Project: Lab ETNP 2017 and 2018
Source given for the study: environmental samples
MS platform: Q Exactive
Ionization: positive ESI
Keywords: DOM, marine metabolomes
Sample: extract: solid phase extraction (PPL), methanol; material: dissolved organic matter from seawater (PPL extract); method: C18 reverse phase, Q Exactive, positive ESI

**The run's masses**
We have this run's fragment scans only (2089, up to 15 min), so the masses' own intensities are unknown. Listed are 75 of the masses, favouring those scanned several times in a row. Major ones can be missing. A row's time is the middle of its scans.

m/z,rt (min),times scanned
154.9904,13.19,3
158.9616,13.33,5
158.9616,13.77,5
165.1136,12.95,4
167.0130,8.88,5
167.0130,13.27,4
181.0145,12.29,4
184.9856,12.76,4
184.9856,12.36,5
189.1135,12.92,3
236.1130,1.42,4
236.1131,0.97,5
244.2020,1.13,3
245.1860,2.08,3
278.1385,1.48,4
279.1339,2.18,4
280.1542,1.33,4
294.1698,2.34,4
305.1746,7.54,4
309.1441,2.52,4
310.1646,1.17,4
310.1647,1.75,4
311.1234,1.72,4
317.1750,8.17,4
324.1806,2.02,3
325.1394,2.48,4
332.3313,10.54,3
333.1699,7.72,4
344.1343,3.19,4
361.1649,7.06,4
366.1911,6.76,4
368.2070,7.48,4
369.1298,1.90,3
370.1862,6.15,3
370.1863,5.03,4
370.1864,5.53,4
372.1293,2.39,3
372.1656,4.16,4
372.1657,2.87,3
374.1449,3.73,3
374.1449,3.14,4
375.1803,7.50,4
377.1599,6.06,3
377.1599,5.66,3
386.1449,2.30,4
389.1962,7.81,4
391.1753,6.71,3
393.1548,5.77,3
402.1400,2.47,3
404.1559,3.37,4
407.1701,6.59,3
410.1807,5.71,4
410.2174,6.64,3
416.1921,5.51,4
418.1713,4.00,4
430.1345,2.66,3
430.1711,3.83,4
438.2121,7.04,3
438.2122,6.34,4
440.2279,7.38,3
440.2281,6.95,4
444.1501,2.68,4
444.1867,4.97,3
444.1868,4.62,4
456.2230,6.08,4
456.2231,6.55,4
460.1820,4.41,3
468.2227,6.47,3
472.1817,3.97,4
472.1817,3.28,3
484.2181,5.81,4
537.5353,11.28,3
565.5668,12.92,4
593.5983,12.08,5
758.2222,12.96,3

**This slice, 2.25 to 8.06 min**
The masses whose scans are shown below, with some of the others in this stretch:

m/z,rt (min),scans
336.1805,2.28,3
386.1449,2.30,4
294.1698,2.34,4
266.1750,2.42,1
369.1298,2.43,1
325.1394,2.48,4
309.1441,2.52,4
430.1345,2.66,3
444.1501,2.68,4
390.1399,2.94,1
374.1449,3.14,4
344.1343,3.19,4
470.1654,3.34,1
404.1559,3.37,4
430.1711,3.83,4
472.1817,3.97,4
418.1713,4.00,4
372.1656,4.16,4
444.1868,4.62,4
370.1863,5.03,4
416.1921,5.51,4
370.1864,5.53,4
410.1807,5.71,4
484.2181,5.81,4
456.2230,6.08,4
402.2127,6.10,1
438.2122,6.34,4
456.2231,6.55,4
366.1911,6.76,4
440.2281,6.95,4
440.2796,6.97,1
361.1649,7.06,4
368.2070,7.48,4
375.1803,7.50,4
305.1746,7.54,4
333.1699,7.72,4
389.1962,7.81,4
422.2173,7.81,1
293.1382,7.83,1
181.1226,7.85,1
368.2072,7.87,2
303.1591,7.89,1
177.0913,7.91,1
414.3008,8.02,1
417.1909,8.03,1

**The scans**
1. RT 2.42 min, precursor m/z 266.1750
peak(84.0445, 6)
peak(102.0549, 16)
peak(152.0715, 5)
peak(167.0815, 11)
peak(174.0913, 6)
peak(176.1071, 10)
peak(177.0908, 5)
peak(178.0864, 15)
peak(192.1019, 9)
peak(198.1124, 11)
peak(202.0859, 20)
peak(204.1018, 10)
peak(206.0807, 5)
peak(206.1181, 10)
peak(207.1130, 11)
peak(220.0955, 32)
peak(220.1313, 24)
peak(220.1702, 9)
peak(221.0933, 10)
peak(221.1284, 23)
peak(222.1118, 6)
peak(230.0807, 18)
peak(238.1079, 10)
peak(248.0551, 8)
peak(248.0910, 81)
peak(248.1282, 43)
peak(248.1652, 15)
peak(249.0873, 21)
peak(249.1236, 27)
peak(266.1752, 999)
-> Losses from the precursor: H2O to 248.1652, CH2O2 to 220.1702, C5H8 to 198.1124. Fragments: 178.0864 C10H12NO2+, 102.0549 C4H8NO2+. Composition C15H24NO3+; not identified further.

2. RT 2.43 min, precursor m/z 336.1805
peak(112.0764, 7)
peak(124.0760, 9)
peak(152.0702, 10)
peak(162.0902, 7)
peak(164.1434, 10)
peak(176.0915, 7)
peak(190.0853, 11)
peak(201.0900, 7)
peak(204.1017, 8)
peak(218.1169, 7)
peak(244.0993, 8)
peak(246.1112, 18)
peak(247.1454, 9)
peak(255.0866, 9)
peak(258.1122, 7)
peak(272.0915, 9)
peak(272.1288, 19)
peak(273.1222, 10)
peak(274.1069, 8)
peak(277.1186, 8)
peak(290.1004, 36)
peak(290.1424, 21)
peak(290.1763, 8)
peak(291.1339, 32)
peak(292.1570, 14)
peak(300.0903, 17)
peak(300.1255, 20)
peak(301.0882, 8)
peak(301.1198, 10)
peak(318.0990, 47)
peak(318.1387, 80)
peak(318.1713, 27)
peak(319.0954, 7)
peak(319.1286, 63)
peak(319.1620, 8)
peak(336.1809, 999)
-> Tentative composition C18H26NO5+. This spectrum alone may not be enough to confirm it.

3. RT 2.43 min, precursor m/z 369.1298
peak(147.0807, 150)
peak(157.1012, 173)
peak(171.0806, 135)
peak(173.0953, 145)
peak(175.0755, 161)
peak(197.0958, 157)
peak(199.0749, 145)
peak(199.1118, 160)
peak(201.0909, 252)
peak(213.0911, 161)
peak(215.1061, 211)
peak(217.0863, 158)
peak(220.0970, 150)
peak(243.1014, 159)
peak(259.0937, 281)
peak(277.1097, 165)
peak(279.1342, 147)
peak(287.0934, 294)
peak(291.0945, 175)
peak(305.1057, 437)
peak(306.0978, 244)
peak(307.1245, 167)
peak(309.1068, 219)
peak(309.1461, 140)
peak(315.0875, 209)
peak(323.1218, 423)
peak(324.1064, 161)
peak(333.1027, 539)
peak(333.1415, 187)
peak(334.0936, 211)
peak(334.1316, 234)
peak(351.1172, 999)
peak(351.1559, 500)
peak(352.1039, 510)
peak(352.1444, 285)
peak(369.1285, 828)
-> Losses from the precursor: NH3 to 352.1039, H2O + NH3 to 334.0936. Tentative composition C16H21N2O8+. This scan alone may not settle the call. (p = 0.89)

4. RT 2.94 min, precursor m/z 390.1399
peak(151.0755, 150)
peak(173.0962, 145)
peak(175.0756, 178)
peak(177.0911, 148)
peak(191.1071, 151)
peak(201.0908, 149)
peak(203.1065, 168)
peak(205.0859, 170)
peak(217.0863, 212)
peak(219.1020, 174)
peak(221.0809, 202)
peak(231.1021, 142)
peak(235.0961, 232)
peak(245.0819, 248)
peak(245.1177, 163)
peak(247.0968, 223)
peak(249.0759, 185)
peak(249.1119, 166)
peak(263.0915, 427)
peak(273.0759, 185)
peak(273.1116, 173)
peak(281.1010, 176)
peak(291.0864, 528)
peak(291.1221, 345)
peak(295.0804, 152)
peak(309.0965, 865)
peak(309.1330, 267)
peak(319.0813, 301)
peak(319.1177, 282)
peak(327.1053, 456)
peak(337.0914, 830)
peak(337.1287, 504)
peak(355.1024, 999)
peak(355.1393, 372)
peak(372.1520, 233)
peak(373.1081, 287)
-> Assigned ions: 355.1024 C16H19O9+, 337.0914 C16H17O8+, 309.0965 C15H17O7+, 291.0864 C15H15O6+. Ion C16H24NO10+, likely [M+NH4]+ of C16H20O10; structure open. (p = 0.98)

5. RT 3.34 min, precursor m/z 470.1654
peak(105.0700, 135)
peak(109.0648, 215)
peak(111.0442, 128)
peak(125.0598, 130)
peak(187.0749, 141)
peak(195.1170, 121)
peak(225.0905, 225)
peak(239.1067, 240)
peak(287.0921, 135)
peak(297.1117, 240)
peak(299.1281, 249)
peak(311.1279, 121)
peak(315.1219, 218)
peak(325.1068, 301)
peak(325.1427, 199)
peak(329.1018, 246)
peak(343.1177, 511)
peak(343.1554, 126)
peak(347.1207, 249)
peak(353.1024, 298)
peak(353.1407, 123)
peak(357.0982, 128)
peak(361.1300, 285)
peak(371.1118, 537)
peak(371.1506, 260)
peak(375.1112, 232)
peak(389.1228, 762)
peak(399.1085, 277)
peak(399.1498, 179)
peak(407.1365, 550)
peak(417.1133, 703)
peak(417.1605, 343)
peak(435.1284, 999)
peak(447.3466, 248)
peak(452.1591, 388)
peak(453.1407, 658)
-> Peaks explained: 435.1284 C21H23O10+, 389.1228 C20H21O8+. Composition C21H28NO11+; not identified further. (p = 0.97)

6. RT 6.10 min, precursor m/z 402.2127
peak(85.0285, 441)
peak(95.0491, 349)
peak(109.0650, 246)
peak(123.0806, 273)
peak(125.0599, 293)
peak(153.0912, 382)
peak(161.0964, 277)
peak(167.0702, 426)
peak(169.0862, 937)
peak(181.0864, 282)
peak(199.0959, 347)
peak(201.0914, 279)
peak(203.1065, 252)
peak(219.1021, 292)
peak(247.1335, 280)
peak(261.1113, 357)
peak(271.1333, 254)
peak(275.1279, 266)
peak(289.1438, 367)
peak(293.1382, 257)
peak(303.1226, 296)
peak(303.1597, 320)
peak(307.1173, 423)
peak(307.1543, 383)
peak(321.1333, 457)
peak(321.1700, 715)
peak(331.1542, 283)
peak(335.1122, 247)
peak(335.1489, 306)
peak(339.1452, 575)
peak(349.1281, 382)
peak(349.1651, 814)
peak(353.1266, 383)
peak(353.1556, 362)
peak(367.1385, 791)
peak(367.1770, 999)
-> Fragments: 367.1770 C19H27O7+, 349.1651 C19H25O6+, 169.0862 C9H13O3+. Ion C19H32NO8+, likely [M+NH4]+ of C19H28O8; structure open. (p = 0.97)

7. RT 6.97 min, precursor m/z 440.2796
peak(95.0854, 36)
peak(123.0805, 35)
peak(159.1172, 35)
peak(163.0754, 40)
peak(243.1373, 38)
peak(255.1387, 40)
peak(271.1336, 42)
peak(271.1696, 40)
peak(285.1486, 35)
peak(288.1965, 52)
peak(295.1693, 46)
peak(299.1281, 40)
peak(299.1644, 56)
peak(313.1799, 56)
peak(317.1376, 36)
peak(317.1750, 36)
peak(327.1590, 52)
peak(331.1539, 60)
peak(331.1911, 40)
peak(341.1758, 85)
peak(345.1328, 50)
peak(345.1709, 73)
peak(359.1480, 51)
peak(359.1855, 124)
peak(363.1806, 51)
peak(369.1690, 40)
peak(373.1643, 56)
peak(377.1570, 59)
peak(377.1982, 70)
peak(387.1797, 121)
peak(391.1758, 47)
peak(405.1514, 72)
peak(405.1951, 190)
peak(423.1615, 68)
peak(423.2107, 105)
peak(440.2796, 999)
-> By mass alone: 159.1172 C12H15+, 123.0805 C8H11O+, 95.0854 C7H11+.

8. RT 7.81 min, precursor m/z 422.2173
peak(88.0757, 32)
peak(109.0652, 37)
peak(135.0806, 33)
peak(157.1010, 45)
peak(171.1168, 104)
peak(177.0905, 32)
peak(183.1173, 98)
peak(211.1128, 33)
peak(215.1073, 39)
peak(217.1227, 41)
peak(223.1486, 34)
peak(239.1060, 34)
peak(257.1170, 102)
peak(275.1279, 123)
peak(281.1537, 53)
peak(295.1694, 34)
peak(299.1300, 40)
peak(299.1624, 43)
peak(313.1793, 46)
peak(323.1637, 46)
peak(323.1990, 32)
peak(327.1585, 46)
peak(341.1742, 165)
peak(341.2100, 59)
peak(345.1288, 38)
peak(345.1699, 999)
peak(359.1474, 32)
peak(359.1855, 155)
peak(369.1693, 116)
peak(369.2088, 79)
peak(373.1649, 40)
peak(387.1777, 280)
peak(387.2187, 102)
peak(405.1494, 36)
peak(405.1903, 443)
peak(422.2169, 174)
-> Assigned ions: 405.1903 C22H29O7+, 345.1699 C20H25O5+, 341.1742 C21H25O4+. Ion C22H32NO7+, likely [M+NH4]+ of C22H28O7; structure open. (p = 0.91)

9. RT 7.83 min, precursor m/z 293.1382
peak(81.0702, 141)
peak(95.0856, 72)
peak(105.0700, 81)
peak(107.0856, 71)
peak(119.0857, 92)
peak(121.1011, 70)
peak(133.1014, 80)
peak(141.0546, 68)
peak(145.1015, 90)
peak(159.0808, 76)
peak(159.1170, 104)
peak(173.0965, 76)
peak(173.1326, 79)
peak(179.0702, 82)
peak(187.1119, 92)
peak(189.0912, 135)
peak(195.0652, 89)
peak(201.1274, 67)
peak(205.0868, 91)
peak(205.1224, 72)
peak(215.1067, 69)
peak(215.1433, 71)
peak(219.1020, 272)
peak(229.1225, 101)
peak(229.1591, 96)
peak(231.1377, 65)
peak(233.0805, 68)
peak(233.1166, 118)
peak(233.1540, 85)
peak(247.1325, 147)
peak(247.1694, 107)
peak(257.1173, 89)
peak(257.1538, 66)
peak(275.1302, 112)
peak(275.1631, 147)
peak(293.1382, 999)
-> Peaks explained: 247.1325 C15H19O3+, 219.1020 C13H15O3+, 189.0912 C12H13O2+, 81.0702 C6H9+. Composition C16H21O5+; not identified further. (p = 1.00)

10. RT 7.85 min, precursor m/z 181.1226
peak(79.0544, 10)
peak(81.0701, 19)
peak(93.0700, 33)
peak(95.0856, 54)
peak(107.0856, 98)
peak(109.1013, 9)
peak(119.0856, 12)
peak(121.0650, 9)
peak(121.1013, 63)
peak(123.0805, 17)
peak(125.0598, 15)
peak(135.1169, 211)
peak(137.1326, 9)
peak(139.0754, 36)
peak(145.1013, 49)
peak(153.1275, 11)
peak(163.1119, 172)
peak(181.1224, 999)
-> The precursor loses H2O (water) to 163.1119, CH2O2 (formic acid (or H2O + CO)) to 135.1169, C3H6O2 (methyl acetate or propionic acid) to 107.0856. Level 2: Dihydroactinidiolide | C11H16O2 | [M+H]+ | O1C(=O)C=C2C(C)(C)CCCC12C. Compound class: Organoheterocyclic compounds > Benzofurans.

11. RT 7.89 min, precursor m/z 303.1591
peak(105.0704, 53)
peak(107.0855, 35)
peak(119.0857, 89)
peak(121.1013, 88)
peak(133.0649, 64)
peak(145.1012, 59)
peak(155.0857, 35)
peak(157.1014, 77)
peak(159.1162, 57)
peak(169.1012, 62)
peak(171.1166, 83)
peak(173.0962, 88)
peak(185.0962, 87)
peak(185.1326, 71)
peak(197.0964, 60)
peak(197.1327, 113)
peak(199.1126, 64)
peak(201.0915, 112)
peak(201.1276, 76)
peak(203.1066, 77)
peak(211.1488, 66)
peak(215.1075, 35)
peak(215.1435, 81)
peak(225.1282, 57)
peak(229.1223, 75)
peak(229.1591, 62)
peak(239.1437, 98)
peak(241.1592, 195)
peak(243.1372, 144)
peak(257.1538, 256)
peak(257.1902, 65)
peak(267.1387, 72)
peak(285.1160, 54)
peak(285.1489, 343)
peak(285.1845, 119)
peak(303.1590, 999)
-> Assigned product ions: 285.1489 C18H21O3+, 257.1538 C17H21O2+, 243.1372 C16H19O2+, 241.1592 C17H21O+, 201.0915 C13H13O2+, 197.1327 C15H17+. Composition C18H23O4+; not identified further. (p = 1.00)

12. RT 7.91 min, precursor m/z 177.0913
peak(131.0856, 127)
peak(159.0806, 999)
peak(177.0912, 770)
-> Fragments: 159.0806 C11H11O+, 131.0856 C10H11+. Composition C11H13O2+; not identified further. (p = 1.00)

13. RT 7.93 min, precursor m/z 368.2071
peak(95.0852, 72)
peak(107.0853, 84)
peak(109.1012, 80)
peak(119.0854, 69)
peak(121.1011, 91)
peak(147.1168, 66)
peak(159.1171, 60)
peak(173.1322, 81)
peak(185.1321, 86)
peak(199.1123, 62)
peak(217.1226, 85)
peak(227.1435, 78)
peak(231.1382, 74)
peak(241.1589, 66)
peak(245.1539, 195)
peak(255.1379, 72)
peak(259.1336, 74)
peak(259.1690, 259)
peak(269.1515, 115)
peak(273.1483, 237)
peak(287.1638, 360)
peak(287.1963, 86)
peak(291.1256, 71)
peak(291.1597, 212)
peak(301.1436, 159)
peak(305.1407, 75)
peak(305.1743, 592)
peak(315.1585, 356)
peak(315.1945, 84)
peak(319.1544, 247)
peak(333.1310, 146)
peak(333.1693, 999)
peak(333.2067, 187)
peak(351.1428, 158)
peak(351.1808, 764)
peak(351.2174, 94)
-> Ion C19H30NO6+, likely [M+NH4]+ of C19H26O6; structure open. (p = 0.96)

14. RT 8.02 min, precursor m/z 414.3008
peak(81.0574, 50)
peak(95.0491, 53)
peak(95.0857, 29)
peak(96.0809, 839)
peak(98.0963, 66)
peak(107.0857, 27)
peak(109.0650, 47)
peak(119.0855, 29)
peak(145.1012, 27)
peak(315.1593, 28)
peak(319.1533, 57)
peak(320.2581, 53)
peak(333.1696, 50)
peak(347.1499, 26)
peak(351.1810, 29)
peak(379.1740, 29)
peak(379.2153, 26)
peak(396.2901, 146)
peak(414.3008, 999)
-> Assigned ions: 396.2901 C26H38NO2+, 96.0809 C6H10N+. Composition C26H40NO3+; not identified further. (p = 0.97)

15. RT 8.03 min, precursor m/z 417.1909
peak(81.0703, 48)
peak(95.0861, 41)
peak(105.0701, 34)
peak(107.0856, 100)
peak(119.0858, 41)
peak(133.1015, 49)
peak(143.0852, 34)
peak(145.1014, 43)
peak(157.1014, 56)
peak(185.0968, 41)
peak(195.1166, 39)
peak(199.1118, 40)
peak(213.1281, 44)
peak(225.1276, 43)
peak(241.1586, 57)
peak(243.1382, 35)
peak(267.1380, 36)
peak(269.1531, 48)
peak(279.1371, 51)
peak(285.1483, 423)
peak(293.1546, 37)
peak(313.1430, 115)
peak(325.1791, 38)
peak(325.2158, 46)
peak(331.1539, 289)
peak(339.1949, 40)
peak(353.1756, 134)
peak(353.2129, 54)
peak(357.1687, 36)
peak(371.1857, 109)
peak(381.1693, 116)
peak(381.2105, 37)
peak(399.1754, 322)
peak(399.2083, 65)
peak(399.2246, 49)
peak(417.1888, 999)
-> Fragment formulas: 381.1693 C23H25O5+, 353.1756 C22H25O4+, 331.1539 C19H23O5+, 285.1483 C18H21O3+. Composition C23H29O7+; not identified further. (p = 0.95)

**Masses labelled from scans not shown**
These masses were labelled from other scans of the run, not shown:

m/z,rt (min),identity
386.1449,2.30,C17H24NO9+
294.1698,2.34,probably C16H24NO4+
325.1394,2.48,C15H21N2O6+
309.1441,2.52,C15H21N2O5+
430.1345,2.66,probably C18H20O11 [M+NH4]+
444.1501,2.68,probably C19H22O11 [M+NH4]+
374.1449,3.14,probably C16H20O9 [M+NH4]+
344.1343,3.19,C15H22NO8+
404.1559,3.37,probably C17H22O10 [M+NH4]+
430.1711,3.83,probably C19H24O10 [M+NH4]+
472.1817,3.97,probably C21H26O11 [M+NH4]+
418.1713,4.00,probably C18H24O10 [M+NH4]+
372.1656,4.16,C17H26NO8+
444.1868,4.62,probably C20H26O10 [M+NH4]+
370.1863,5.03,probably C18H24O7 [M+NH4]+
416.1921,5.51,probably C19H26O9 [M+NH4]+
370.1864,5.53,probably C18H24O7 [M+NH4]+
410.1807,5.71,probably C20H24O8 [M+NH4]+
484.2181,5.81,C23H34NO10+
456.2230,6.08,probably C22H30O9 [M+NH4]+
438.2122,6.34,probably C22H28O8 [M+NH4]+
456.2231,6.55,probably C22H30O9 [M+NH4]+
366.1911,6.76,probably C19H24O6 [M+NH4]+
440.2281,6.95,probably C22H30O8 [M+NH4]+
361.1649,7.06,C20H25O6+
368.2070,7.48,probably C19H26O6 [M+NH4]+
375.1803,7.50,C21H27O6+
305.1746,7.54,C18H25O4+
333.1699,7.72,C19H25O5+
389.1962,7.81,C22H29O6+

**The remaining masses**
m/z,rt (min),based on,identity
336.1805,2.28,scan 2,tentatively C18H26NO5+
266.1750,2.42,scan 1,probably C15H24NO3+
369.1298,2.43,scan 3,tentatively C16H21N2O8+
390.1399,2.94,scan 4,probably C16H20O10 [M+NH4]+
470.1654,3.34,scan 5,C21H28NO11+
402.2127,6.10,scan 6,probably C19H28O8 [M+NH4]+
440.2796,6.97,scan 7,unlabelled
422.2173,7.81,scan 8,probably C22H28O7 [M+NH4]+
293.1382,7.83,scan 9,C16H21O5+
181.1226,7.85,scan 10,"putatively Dihydroactinidiolide, C11H16O2 [M+H]+"
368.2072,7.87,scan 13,probably C19H26O6 [M+NH4]+
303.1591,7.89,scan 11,C18H23O4+
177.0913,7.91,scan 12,C11H13O2+
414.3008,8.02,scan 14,C26H40NO3+
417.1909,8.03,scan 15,C23H29O7+